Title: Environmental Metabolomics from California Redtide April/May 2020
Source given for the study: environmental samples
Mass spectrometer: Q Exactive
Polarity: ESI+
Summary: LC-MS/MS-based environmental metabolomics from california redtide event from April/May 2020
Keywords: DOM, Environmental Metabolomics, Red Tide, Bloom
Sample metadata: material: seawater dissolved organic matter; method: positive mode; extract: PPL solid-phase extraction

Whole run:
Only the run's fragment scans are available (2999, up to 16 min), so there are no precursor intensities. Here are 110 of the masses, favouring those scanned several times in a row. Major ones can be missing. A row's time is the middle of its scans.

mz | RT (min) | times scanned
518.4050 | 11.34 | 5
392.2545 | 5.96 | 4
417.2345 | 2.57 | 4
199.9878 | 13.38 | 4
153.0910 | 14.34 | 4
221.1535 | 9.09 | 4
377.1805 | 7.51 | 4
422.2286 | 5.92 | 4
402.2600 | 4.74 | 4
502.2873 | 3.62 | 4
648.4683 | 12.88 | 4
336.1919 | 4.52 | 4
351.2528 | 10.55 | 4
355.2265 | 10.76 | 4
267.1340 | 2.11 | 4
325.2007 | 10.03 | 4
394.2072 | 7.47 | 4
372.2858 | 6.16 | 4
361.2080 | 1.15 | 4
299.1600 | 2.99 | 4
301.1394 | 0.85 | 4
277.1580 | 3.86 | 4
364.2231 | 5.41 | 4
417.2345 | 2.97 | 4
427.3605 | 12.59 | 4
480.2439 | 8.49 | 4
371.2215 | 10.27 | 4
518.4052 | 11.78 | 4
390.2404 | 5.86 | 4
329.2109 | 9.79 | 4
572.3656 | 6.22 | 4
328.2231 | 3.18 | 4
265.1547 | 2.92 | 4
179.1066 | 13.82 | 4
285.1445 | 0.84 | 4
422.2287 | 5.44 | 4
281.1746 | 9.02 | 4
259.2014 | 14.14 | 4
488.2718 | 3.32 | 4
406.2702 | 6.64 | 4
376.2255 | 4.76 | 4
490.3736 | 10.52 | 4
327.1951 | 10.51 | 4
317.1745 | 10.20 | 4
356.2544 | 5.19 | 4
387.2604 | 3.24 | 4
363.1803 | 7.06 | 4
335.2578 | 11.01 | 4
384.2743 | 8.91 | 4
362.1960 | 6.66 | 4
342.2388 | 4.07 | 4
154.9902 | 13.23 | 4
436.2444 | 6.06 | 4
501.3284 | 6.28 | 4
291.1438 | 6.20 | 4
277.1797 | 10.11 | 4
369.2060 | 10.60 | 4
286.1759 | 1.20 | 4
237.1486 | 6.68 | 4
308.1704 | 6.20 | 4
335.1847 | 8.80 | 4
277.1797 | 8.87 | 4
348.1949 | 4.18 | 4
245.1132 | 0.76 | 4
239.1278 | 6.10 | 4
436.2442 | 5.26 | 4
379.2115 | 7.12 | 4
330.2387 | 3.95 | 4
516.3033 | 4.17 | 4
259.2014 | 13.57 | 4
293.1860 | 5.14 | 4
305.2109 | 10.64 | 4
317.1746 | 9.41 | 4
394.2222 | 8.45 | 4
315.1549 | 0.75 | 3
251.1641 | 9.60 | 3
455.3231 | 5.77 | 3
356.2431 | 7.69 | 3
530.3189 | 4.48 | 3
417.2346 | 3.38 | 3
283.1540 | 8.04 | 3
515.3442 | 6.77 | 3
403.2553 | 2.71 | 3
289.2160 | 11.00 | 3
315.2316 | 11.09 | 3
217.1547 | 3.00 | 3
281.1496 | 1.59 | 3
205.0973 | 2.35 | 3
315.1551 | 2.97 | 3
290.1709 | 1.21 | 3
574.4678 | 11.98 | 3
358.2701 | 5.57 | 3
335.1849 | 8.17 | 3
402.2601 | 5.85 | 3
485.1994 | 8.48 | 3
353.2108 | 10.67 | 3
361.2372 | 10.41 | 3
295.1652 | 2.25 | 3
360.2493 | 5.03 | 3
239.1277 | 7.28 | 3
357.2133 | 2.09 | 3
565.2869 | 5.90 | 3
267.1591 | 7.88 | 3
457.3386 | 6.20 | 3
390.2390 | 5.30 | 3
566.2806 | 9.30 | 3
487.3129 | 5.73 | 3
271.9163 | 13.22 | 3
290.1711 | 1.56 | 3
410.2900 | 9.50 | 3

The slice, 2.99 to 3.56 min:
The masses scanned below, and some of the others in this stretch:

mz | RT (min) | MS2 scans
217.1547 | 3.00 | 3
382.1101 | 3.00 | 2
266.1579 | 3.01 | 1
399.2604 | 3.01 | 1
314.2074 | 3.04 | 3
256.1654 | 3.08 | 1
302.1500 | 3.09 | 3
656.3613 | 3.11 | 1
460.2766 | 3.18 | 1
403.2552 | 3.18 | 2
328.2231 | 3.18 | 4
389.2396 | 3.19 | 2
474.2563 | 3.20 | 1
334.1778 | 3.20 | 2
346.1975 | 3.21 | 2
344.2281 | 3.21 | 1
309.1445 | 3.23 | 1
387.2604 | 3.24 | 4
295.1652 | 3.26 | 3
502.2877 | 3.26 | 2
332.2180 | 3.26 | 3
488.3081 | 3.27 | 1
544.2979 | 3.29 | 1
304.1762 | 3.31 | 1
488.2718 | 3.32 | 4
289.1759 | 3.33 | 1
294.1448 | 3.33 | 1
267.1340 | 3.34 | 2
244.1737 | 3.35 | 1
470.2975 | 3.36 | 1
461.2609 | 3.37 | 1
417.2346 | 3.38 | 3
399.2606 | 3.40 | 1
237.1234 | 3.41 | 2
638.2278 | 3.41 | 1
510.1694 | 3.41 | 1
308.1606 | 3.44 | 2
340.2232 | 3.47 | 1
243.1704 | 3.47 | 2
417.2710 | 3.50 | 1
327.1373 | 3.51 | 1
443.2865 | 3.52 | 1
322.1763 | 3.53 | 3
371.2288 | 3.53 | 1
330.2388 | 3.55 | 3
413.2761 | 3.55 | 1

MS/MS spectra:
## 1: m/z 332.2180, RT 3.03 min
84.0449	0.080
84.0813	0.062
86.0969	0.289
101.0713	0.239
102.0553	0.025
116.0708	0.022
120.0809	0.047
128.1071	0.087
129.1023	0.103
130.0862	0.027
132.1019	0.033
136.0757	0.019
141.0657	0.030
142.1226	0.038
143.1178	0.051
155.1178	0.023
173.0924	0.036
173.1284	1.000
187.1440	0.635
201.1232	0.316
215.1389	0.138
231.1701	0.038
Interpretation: Likely formula C15H29N3O5 ([M+H]+, ion C15H30N3O5+).
Possible structures for C15H29N3O5 [M+H]+ (probability): Thr-Val-Leu, CC(C)CC(NC(=O)C(NC(=O)C(N)C(C)O)C(C)C)C(=O)O (20%); Thr-Val-Ile, CCC(C)C(NC(=O)C(NC(=O)C(N)C(C)O)C(C)C)C(=O)O (14%); other (66%)
Assigned peaks: m/z 215.1389 C10H19N2O3+; m/z 201.1232 C9H17N2O3+; m/z 187.1440 C9H19N2O2+; m/z 173.1284 C8H17N2O2+; m/z 143.1178 C7H15N2O+; m/z 129.1023 C6H13N2O+; m/z 128.1071 C7H14NO+; m/z 120.0809 C8H10N+; m/z 101.0713 C4H9N2O+; m/z 86.0969 C5H12N+; m/z 84.0813 C5H10N+; m/z 84.0449 C4H6NO+

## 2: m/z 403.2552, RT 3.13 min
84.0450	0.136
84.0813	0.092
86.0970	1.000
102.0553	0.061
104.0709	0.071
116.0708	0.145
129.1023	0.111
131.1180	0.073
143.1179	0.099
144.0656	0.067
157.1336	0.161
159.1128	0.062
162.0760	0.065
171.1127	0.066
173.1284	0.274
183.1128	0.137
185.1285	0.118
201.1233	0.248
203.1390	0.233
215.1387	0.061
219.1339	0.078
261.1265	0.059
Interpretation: Ion formula probably C18H35N4O6+.
Assigned peaks: m/z 219.1339 C9H19N2O4+; m/z 215.1387 C10H19N2O3+; m/z 203.1390 C9H19N2O3+; m/z 201.1233 C9H17N2O3+; m/z 185.1285 C9H17N2O2+; m/z 183.1128 C9H15N2O2+; m/z 173.1284 C8H17N2O2+; m/z 171.1127 C8H15N2O2+; m/z 162.0760 C6H12NO4+; m/z 159.1128 C7H15N2O2+; m/z 157.1336 C8H17N2O+; m/z 144.0656 C6H10NO3+; m/z 143.1179 C7H15N2O+; m/z 131.1180 C6H15N2O+; m/z 129.1023 C6H13N2O+; m/z 116.0708 C5H10NO2+; m/z 104.0709 C4H10NO2+; m/z 102.0553 C4H8NO2+; m/z 86.0970 C5H12N+; m/z 84.0813 C5H10N+; m/z 84.0450 C4H6NO+

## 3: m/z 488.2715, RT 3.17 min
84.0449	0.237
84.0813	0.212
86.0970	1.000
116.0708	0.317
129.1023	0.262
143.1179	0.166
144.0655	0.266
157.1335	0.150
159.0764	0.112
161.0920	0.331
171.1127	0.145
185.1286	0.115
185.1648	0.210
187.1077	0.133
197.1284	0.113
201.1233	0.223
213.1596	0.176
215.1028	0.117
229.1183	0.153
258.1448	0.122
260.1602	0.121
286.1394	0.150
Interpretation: Ion formula probably C21H38N5O8+. A better scan would help confirm this.
Assigned peaks: m/z 286.1394 C12H20N3O5+; m/z 260.1602 C11H22N3O4+; m/z 258.1448 C11H20N3O4+; m/z 229.1183 C10H17N2O4+; m/z 215.1028 C9H15N2O4+; m/z 213.1596 C11H21N2O2+; m/z 201.1233 C9H17N2O3+; m/z 197.1284 C10H17N2O2+; m/z 187.1077 C8H15N2O3+; m/z 185.1648 C10H21N2O+; m/z 185.1286 C9H17N2O2+; m/z 171.1127 C8H15N2O2+; m/z 161.0920 C6H13N2O3+; m/z 159.0764 C6H11N2O3+; m/z 157.1335 C8H17N2O+; m/z 144.0655 C6H10NO3+; m/z 143.1179 C7H15N2O+; m/z 129.1023 C6H13N2O+; m/z 116.0708 C5H10NO2+; m/z 86.0970 C5H12N+; m/z 84.0813 C5H10N+; m/z 84.0449 C4H6NO+

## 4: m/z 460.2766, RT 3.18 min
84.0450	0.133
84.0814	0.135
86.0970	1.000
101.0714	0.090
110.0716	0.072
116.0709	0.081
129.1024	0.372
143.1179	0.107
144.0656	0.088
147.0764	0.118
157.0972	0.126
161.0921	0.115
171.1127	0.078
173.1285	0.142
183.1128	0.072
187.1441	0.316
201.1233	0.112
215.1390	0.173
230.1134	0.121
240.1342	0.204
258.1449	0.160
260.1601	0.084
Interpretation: Likely formula C20H37N5O7 ([M+H]+, ion C20H38N5O7+).
Assigned peaks: m/z 260.1601 C11H22N3O4+; m/z 258.1449 C11H20N3O4+; m/z 240.1342 C11H18N3O3+; m/z 230.1134 C9H16N3O4+; m/z 215.1390 C10H19N2O3+; m/z 201.1233 C9H17N2O3+; m/z 187.1441 C9H19N2O2+; m/z 183.1128 C9H15N2O2+; m/z 173.1285 C8H17N2O2+; m/z 171.1127 C8H15N2O2+; m/z 161.0921 C6H13N2O3+; m/z 157.0972 C7H13N2O2+; m/z 147.0764 C5H11N2O3+; m/z 144.0656 C6H10NO3+; m/z 143.1179 C7H15N2O+; m/z 129.1024 C6H13N2O+; m/z 116.0709 C5H10NO2+; m/z 110.0716 C5H8N3+; m/z 101.0714 C4H9N2O+; m/z 86.0970 C5H12N+; m/z 84.0814 C5H10N+; m/z 84.0450 C4H6NO+

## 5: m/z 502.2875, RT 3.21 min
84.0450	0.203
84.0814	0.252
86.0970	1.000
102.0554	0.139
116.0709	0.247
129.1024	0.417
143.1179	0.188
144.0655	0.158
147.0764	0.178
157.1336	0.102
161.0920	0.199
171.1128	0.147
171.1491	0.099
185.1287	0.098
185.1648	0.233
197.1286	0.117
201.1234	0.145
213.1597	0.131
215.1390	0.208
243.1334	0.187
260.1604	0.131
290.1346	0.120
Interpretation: Likely formula C22H39N5O8 ([M+H]+, ion C22H40N5O8+). A better scan would help confirm this.
Assigned peaks: m/z 290.1346 C11H20N3O6+; m/z 260.1604 C11H22N3O4+; m/z 243.1334 C11H19N2O4+; m/z 215.1390 C10H19N2O3+; m/z 213.1597 C11H21N2O2+; m/z 201.1234 C9H17N2O3+; m/z 197.1286 C10H17N2O2+; m/z 185.1648 C10H21N2O+; m/z 185.1287 C9H17N2O2+; m/z 171.1491 C9H19N2O+; m/z 171.1128 C8H15N2O2+; m/z 161.0920 C6H13N2O3+; m/z 157.1336 C8H17N2O+; m/z 147.0764 C5H11N2O3+; m/z 144.0655 C6H10NO3+; m/z 143.1179 C7H15N2O+; m/z 129.1024 C6H13N2O+; m/z 116.0709 C5H10NO2+; m/z 102.0554 C4H8NO2+; m/z 86.0970 C5H12N+; m/z 84.0814 C5H10N+; m/z 84.0450 C4H6NO+

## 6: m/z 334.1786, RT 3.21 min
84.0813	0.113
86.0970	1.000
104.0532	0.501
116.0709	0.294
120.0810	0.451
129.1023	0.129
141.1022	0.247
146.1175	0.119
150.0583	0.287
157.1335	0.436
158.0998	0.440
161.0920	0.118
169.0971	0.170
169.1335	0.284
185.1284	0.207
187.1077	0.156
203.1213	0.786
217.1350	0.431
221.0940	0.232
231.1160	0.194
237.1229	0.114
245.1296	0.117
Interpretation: Ion formula probably C14H28N3O4S+. A better scan would help confirm this.
Possible structures for C14H27N3O4S [M+H]+ (probability): Leu-Ala-Met, CSCCC(NC(=O)C(C)NC(=O)C(N)CC(C)C)C(=O)O (13%); Ala-Ile-Met, CCC(C)C(NC(=O)C(C)N)C(=O)NC(CCSC)C(=O)O (7%); Ile-Met-Ala, CCC(C)C(N)C(=O)NC(CCSC)C(=O)NC(C)C(=O)O (6%); Ile-Ala-Met, CCC(C)C(N)C(=O)NC(C)C(=O)NC(CCSC)C(=O)O (5%); Leu-Met-Ala, CSCCC(NC(=O)C(N)CC(C)C)C(=O)NC(C)C(=O)O (5%); other (64%)
Assigned peaks: m/z 237.1229 C12H17N2O3+; m/z 231.1160 C10H19N2O2S+; m/z 203.1213 C9H19N2OS+; m/z 187.1077 C8H15N2O3+; m/z 185.1284 C9H17N2O2+; m/z 169.1335 C9H17N2O+; m/z 169.0971 C8H13N2O2+; m/z 161.0920 C6H13N2O3+; m/z 158.0998 C8H16NS+; m/z 157.1335 C8H17N2O+; m/z 150.0583 C5H12NO2S+; m/z 146.1175 C7H16NO2+; m/z 141.1022 C7H13N2O+; m/z 129.1023 C6H13N2O+; m/z 120.0810 C8H10N+; m/z 116.0709 C5H10NO2+; m/z 104.0532 C4H10NS+; m/z 86.0970 C5H12N+; m/z 84.0813 C5H10N+

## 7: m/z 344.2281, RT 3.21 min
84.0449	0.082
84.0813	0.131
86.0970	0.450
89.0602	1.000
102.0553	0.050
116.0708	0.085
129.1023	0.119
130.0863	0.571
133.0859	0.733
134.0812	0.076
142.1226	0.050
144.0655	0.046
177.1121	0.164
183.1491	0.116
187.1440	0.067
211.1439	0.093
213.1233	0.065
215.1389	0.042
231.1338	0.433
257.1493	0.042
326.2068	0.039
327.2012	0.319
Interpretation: Ion formula probably C14H34NO8+.
Assigned peaks: m/z 327.2012 C14H31O8+ (NH3 lost); m/z 177.1121 C8H17O4+; m/z 133.0859 C6H13O3+; m/z 89.0602 C4H9O2+

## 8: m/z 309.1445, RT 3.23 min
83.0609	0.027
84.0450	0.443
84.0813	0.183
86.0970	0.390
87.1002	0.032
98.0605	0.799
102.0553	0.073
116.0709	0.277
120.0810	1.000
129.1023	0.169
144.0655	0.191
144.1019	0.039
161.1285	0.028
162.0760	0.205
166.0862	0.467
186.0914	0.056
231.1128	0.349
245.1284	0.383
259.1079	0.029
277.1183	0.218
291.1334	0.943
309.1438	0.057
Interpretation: Likely formula C15H20N2O5 ([M+H]+, ion C15H21N2O5+). Class: Carboxylic acids and derivatives.
Assigned peaks: m/z 309.1438 precursor; m/z 277.1183 C14H17N2O4+ (CH4O lost); m/z 245.1284 C14H17N2O2+ (CH2O2 + H2O lost); m/z 231.1128 C13H15N2O2+ (C2H6O3 lost); m/z 186.0914 C12H12NO+; m/z 166.0862 C9H12NO2+; m/z 162.0760 C6H12NO4+; m/z 144.0655 C6H10NO3+; m/z 129.1023 C6H13N2O+; m/z 120.0810 C8H10N+; m/z 116.0709 C5H10NO2+; m/z 102.0553 C4H8NO2+; m/z 98.0605 C5H8NO+; m/z 86.0970 C5H12N+; m/z 84.0813 C5H10N+; m/z 84.0450 C4H6NO+

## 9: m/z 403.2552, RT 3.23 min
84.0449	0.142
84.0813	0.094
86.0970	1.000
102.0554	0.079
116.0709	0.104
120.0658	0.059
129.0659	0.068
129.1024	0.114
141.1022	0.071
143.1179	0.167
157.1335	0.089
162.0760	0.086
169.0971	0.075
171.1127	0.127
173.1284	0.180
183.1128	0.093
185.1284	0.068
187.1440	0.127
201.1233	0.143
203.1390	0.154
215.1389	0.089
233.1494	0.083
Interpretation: Ion formula probably C18H35N4O6+.
Assigned peaks: m/z 233.1494 C10H21N2O4+; m/z 215.1389 C10H19N2O3+; m/z 203.1390 C9H19N2O3+; m/z 201.1233 C9H17N2O3+; m/z 187.1440 C9H19N2O2+; m/z 185.1284 C9H17N2O2+; m/z 183.1128 C9H15N2O2+; m/z 173.1284 C8H17N2O2+; m/z 171.1127 C8H15N2O2+; m/z 169.0971 C8H13N2O2+; m/z 162.0760 C6H12NO4+; m/z 157.1335 C8H17N2O+; m/z 143.1179 C7H15N2O+; m/z 141.1022 C7H13N2O+; m/z 129.1024 C6H13N2O+; m/z 129.0659 C5H9N2O2+; m/z 120.0658 C4H10NO3+; m/z 116.0709 C5H10NO2+; m/z 102.0554 C4H8NO2+; m/z 86.0970 C5H12N+; m/z 84.0813 C5H10N+; m/z 84.0449 C4H6NO+

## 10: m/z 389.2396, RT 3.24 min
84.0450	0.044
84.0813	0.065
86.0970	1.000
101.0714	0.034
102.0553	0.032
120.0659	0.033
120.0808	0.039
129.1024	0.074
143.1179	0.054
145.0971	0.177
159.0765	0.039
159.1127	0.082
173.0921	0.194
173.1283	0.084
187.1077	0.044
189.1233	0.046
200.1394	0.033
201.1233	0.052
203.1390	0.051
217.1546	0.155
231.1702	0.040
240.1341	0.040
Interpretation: Likely formula C17H32N4O6 ([M+H]+, ion C17H33N4O6+).
Assigned peaks: m/z 217.1546 C10H21N2O3+; m/z 203.1390 C9H19N2O3+; m/z 201.1233 C9H17N2O3+; m/z 189.1233 C8H17N2O3+; m/z 187.1077 C8H15N2O3+; m/z 173.1283 C8H17N2O2+; m/z 173.0921 C7H13N2O3+; m/z 159.1127 C7H15N2O2+; m/z 145.0971 C6H13N2O2+; m/z 143.1179 C7H15N2O+; m/z 129.1024 C6H13N2O+; m/z 86.0970 C5H12N+; m/z 84.0813 C5H10N+; m/z 84.0450 C4H6NO+

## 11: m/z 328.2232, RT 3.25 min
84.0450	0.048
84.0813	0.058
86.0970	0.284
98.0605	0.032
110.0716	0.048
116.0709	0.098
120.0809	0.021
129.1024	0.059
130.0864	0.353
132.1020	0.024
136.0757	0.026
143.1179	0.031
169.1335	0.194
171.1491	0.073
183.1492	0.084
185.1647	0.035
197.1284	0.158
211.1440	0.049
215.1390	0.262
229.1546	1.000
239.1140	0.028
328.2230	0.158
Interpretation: Likely formula C16H29N3O4 ([M+H]+, ion C16H30N3O4+).
Possible structures for C16H29N3O4 [M+H]+ (probability): CCC(C)C(NC(=O)C1CCCN1C(=O)C(N)C(C)C)C(=O)O (24%); Diprotin B, CC(C)CC(NC(=O)C1CCCN1C(=O)C(N)C(C)C)C(=O)O (17%); Ile-Pro-Val, CCC(C)C(N)C(=O)N1CCCC1C(=O)NC(C(=O)O)C(C)C (7%); other (52%)
Assigned peaks: m/z 328.2230 precursor; m/z 229.1546 C11H21N2O3+ (C5H9NO lost); m/z 215.1390 C10H19N2O3+; m/z 211.1440 C11H19N2O2+; m/z 197.1284 C10H17N2O2+; m/z 183.1492 C10H19N2O+; m/z 171.1491 C9H19N2O+; m/z 169.1335 C9H17N2O+; m/z 130.0864 C6H12NO2+; m/z 129.1024 C6H13N2O+; m/z 116.0709 C5H10NO2+; m/z 110.0716 C5H8N3+; m/z 86.0970 C5H12N+; m/z 84.0813 C5H10N+; m/z 84.0450 C4H6NO+

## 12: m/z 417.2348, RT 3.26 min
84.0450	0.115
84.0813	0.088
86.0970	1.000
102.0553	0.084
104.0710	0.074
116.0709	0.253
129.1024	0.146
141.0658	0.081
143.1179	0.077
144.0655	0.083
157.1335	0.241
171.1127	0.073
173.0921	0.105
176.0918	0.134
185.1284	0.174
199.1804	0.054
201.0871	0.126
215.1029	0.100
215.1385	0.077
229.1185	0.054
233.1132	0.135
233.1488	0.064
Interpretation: Likely formula C18H32N4O7 ([M+H]+, ion C18H33N4O7+).
Assigned peaks: m/z 233.1132 C9H17N2O5+; m/z 229.1185 C10H17N2O4+; m/z 215.1385 C10H19N2O3+; m/z 215.1029 C9H15N2O4+; m/z 201.0871 C8H13N2O4+; m/z 199.1804 C11H23N2O+; m/z 185.1284 C9H17N2O2+; m/z 176.0918 C7H14NO4+; m/z 173.0921 C7H13N2O3+; m/z 171.1127 C8H15N2O2+; m/z 157.1335 C8H17N2O+; m/z 144.0655 C6H10NO3+; m/z 143.1179 C7H15N2O+; m/z 141.0658 C6H9N2O2+; m/z 129.1024 C6H13N2O+; m/z 116.0709 C5H10NO2+; m/z 104.0710 C4H10NO2+; m/z 102.0553 C4H8NO2+; m/z 86.0970 C5H12N+; m/z 84.0813 C5H10N+; m/z 84.0450 C4H6NO+

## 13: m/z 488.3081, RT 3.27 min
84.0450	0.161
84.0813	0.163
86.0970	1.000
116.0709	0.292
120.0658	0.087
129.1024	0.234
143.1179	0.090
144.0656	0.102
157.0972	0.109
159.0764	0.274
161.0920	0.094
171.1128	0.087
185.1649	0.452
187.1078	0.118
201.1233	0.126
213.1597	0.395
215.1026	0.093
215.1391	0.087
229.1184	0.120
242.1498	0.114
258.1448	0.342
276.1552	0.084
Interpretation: Likely formula C22H41N5O7 ([M+H]+, ion C22H42N5O7+). Class: Polypeptides.
Assigned peaks: m/z 276.1552 C11H22N3O5+; m/z 258.1448 C11H20N3O4+; m/z 242.1498 C11H20N3O3+; m/z 229.1184 C10H17N2O4+; m/z 215.1391 C10H19N2O3+; m/z 215.1026 C9H15N2O4+; m/z 213.1597 C11H21N2O2+; m/z 201.1233 C9H17N2O3+; m/z 187.1078 C8H15N2O3+; m/z 185.1649 C10H21N2O+; m/z 171.1128 C8H15N2O2+; m/z 161.0920 C6H13N2O3+; m/z 159.0764 C6H11N2O3+; m/z 157.0972 C7H13N2O2+; m/z 144.0656 C6H10NO3+; m/z 143.1179 C7H15N2O+; m/z 129.1024 C6H13N2O+; m/z 120.0658 C4H10NO3+; m/z 116.0709 C5H10NO2+; m/z 86.0970 C5H12N+; m/z 84.0813 C5H10N+; m/z 84.0450 C4H6NO+

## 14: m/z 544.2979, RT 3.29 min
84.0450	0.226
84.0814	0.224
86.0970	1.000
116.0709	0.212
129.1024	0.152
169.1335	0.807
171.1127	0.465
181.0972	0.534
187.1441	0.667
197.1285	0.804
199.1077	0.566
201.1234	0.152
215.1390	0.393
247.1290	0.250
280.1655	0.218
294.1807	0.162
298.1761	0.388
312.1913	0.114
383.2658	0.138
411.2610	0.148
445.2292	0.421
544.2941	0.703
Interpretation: Low-mass fragments fit 171.1127 C8H15N2O2+, 169.1335 C9H17N2O+, 129.1024 C6H13N2O+, 116.0709 C5H10NO2+, 86.0970 C5H12N+, 84.0814 C5H10N+, 84.0450 C4H6NO+. Possible markers: 86.0970 (leucine or isoleucine immonium), 84.0814 (lysine or pipecolate immonium), 84.0450 (glutamate or glutamine fragment). Formula candidates: C24H42N5O9+, score 0.19.

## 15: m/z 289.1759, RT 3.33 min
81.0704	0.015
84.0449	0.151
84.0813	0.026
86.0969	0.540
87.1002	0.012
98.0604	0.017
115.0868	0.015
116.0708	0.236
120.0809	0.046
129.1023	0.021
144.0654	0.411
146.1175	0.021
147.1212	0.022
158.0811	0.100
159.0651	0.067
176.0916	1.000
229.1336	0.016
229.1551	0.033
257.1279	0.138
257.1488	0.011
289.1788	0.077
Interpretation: Likely formula C13H24N2O5 ([M+H]+, ion C13H25N2O5+).
Assigned peaks: m/z 289.1788 precursor; m/z 176.0916 C7H14NO4+; m/z 159.0651 C7H11O4+; m/z 158.0811 C7H12NO3+; m/z 144.0654 C6H10NO3+; m/z 120.0809 C8H10N+; m/z 116.0708 C5H10NO2+; m/z 86.0969 C5H12N+; m/z 84.0449 C4H6NO+

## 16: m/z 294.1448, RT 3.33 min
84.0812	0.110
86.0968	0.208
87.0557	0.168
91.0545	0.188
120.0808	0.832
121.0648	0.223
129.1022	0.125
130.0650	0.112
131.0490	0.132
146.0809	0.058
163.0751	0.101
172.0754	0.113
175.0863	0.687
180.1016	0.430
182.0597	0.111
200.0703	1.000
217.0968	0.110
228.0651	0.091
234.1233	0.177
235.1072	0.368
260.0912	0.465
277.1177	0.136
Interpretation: Level 3: related to the [M+H]+ ion of asparaginyl-phenylalanine, NC(=O)CC(N)C(=O)NC(Cc1ccccc1)C(=O)O, with +CH2 (+14.0157 Da). So [M+H]+ of C14H19N3O4. Suggests one more CH2 (methylated form or homolog). Treat the relationship as a lead only.
Assigned peaks: m/z 235.1072 C12H15N2O3+ (C2H5NO lost); m/z 234.1233 C12H16N3O2+ (C2H4O2 lost); m/z 217.0968 C12H13N2O2+ (C2H7NO2 lost); m/z 200.0703 C12H10NO2+; m/z 182.0597 C12H8NO+; m/z 180.1016 C10H14NO2+; m/z 175.0863 C10H11N2O+; m/z 172.0754 C11H10NO+; m/z 163.0751 C10H11O2+; m/z 131.0490 C9H7O+; m/z 130.0650 C9H8N+; m/z 121.0648 C8H9O+; m/z 120.0808 C8H10N+; m/z 91.0545 C7H7+; m/z 87.0557 C3H7N2O+; m/z 86.0968 C5H12N+; m/z 84.0812 C5H10N+

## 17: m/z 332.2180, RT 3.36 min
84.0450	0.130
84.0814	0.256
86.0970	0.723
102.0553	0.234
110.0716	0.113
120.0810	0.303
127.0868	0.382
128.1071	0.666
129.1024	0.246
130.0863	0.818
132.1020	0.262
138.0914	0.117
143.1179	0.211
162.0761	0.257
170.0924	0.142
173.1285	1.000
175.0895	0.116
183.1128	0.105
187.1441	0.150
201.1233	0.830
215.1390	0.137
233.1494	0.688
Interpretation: Likely formula C15H29N3O5 ([M+H]+, ion C15H30N3O5+).
Possible structures for C15H29N3O5 [M+H]+ (probability): Val-Thr-Ile, CCC(C)C(NC(=O)C(NC(=O)C(N)C(C)C)C(C)O)C(=O)O (6%); Val-Thr-Leu, CC(C)CC(NC(=O)C(NC(=O)C(N)C(C)C)C(C)O)C(=O)O (4%); other (90%)
Assigned peaks: m/z 233.1494 C10H21N2O4+ (C5H9NO lost); m/z 215.1390 C10H19N2O3+; m/z 201.1233 C9H17N2O3+; m/z 187.1441 C9H19N2O2+; m/z 183.1128 C9H15N2O2+; m/z 173.1285 C8H17N2O2+; m/z 170.0924 C7H12N3O2+; m/z 162.0761 C6H12NO4+; m/z 143.1179 C7H15N2O+; m/z 138.0914 C8H12NO+; m/z 132.1020 C6H14NO2+; m/z 130.0863 C6H12NO2+; m/z 129.1024 C6H13N2O+; m/z 128.1071 C7H14NO+; m/z 127.0868 C6H11N2O+; m/z 120.0810 C8H10N+; m/z 110.0716 C5H8N3+; m/z 102.0553 C4H8NO2+; m/z 86.0970 C5H12N+; m/z 84.0814 C5H10N+; m/z 84.0450 C4H6NO+

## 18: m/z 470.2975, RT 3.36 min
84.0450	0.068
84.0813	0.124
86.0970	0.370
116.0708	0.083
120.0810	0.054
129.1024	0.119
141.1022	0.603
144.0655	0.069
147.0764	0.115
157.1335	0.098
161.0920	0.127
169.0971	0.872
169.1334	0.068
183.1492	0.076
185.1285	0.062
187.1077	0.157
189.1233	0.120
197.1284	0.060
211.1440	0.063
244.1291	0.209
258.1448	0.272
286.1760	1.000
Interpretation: Likely formula C22H39N5O6 ([M+H]+, ion C22H40N5O6+).
Assigned peaks: m/z 286.1760 C13H24N3O4+; m/z 258.1448 C11H20N3O4+; m/z 244.1291 C10H18N3O4+; m/z 211.1440 C11H19N2O2+; m/z 197.1284 C10H17N2O2+; m/z 189.1233 C8H17N2O3+; m/z 187.1077 C8H15N2O3+; m/z 185.1285 C9H17N2O2+; m/z 183.1492 C10H19N2O+; m/z 169.1334 C9H17N2O+; m/z 169.0971 C8H13N2O2+; m/z 161.0920 C6H13N2O3+; m/z 157.1335 C8H17N2O+; m/z 147.0764 C5H11N2O3+; m/z 144.0655 C6H10NO3+; m/z 141.1022 C7H13N2O+; m/z 129.1024 C6H13N2O+; m/z 120.0810 C8H10N+; m/z 116.0708 C5H10NO2+; m/z 86.0970 C5H12N+; m/z 84.0813 C5H10N+; m/z 84.0450 C4H6NO+

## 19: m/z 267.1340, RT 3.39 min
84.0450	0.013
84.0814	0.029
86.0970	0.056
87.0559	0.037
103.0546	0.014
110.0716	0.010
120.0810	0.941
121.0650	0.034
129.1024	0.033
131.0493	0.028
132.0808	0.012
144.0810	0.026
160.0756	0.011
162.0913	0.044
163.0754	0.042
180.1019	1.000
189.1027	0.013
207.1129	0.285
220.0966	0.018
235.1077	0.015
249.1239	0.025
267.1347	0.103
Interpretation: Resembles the [M+H]+ spectrum of 3-hydroxypentanoyl phenylalanine (CCC(O)CC(=O)NC(Cc1ccccc1)C(=O)O, m/z 266.1387); the precursor differs by +N -CH. Likely C13H18N2O4, observed as [M+H]+. The scaffold is a hypothesis.
Assigned peaks: m/z 267.1347 precursor; m/z 235.1077 C12H15N2O3+ (CH4O lost); m/z 207.1129 C11H15N2O2+ (C2H4O2 lost); m/z 189.1027 C11H13N2O+ (C2H6O3 lost); m/z 180.1019 C10H14NO2+ (C3H5NO2 lost); m/z 163.0754 C10H11O2+; m/z 131.0493 C9H7O+; m/z 121.0650 C8H9O+; m/z 120.0810 C8H10N+; m/z 103.0546 C8H7+

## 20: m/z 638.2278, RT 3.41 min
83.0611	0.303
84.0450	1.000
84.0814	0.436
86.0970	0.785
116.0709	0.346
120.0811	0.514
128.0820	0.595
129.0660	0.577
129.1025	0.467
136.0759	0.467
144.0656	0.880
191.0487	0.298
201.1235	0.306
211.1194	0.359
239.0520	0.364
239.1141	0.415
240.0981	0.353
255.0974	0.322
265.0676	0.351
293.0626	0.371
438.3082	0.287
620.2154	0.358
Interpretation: Formula C32H28FN9O5 ([M+H]+), rings plus double bonds: 23. No structure assigned.
Assigned peaks: m/z 620.2154 C32H27FN9O4+ (H2O lost); m/z 293.0626 C10H9N6O5+; m/z 265.0676 C9H9N6O4+; m/z 255.0974 C11H15N2O5+; m/z 240.0981 C10H14N3O4+; m/z 239.1141 C10H15N4O3+; m/z 239.0520 C7H7N6O4+; m/z 201.1235 C9H17N2O3+; m/z 144.0656 C6H10NO3+; m/z 136.0759 C8H10NO+; m/z 129.1025 C6H13N2O+; m/z 129.0660 C5H9N2O2+; m/z 128.0820 C5H10N3O+; m/z 120.0811 C8H10N+; m/z 116.0709 C5H10NO2+; m/z 86.0970 C5H12N+; m/z 84.0814 C5H10N+; m/z 84.0450 C4H6NO+; m/z 83.0611 C4H7N2+

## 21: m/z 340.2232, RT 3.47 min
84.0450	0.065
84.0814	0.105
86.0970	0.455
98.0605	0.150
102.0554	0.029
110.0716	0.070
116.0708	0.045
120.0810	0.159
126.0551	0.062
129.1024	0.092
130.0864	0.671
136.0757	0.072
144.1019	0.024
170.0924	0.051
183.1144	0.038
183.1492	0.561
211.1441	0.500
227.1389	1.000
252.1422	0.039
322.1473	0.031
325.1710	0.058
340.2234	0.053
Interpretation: Likely formula C17H29N3O4 ([M+H]+, ion C17H30N3O4+).
Possible structures for C17H29N3O4 [M+H]+ (probability): COC(=O)C1CCCN1C(=O)C1CCCN1C(=O)C(N)CC(C)C (in silico) (11%); other (89%)
Assigned peaks: m/z 340.2234 precursor; m/z 227.1389 C11H19N2O3+; m/z 211.1441 C11H19N2O2+; m/z 183.1492 C10H19N2O+; m/z 170.0924 C7H12N3O2+; m/z 136.0757 C8H10NO+; m/z 130.0864 C6H12NO2+; m/z 129.1024 C6H13N2O+; m/z 126.0551 C6H8NO2+; m/z 120.0810 C8H10N+; m/z 116.0708 C5H10NO2+; m/z 110.0716 C5H8N3+; m/z 98.0605 C5H8NO+; m/z 86.0970 C5H12N+; m/z 84.0814 C5H10N+; m/z 84.0450 C4H6NO+

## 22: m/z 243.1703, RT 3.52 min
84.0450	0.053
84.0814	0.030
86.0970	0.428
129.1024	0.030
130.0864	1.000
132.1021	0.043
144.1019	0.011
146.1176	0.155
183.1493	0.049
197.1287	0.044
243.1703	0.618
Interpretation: Composition C12H23N2O3+; not identified further.
Assigned peaks: m/z 243.1703 precursor; m/z 197.1287 C10H17N2O2+ (C2H6O lost); m/z 183.1493 C10H19N2O+ (C2H4O2 lost); m/z 146.1176 C7H16NO2+ (C5H7NO lost); m/z 132.1021 C6H14NO2+; m/z 130.0864 C6H12NO2+; m/z 86.0970 C5H12N+; m/z 84.0450 C4H6NO+

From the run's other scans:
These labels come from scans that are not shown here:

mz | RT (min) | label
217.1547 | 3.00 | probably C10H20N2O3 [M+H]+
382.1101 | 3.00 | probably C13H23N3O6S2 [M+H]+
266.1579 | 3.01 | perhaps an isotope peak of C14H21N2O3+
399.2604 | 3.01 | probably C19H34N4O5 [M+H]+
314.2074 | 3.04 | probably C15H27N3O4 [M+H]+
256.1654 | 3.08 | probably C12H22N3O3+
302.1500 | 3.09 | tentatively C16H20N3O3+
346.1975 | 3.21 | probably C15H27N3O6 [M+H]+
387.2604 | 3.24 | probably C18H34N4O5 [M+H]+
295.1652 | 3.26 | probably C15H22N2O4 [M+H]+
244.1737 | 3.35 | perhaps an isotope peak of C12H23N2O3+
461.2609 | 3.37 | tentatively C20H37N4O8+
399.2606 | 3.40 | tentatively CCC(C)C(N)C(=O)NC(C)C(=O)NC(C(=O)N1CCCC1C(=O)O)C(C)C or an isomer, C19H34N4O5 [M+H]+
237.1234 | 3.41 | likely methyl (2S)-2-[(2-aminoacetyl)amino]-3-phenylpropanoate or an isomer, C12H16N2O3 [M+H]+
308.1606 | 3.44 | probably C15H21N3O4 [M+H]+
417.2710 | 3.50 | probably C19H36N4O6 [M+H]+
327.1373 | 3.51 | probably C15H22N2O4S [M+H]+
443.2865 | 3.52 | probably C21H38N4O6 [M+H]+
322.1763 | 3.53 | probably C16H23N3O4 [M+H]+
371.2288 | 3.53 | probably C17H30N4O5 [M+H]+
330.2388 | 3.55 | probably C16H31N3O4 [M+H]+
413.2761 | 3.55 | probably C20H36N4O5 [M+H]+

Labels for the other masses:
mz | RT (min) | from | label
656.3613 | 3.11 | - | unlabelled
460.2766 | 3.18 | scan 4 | probably C20H37N5O7 [M+H]+
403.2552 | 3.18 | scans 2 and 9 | tentatively C18H35N4O6+
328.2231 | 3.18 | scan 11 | probably C16H29N3O4 [M+H]+
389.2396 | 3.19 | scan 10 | probably C17H32N4O6 [M+H]+
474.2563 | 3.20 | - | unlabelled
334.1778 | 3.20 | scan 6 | tentatively C14H28N3O4S+
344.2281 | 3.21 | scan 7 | tentatively C14H34NO8+
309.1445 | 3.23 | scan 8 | probably C15H20N2O5 [M+H]+
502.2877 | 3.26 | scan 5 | probably C22H39N5O8 [M+H]+
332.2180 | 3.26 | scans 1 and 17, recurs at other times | probably C15H29N3O5 [M+H]+ (perhaps background, or a peak's tail)
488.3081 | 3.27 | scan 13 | probably C22H41N5O7 [M+H]+
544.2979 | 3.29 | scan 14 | unlabelled
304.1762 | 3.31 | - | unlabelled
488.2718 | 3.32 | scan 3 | tentatively C21H38N5O8+
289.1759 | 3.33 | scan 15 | probably C13H24N2O5 [M+H]+
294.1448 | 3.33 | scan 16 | probably C14H19N3O4 [M+H]+
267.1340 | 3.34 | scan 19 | probably C13H18N2O4 [M+H]+
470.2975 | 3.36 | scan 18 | probably C22H39N5O6 [M+H]+
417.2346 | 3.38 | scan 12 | probably C18H32N4O7 [M+H]+
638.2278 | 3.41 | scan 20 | probably C32H28FN9O5 [M+H]+
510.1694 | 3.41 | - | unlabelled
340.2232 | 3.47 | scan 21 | probably C17H29N3O4 [M+H]+
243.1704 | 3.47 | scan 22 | C12H23N2O3+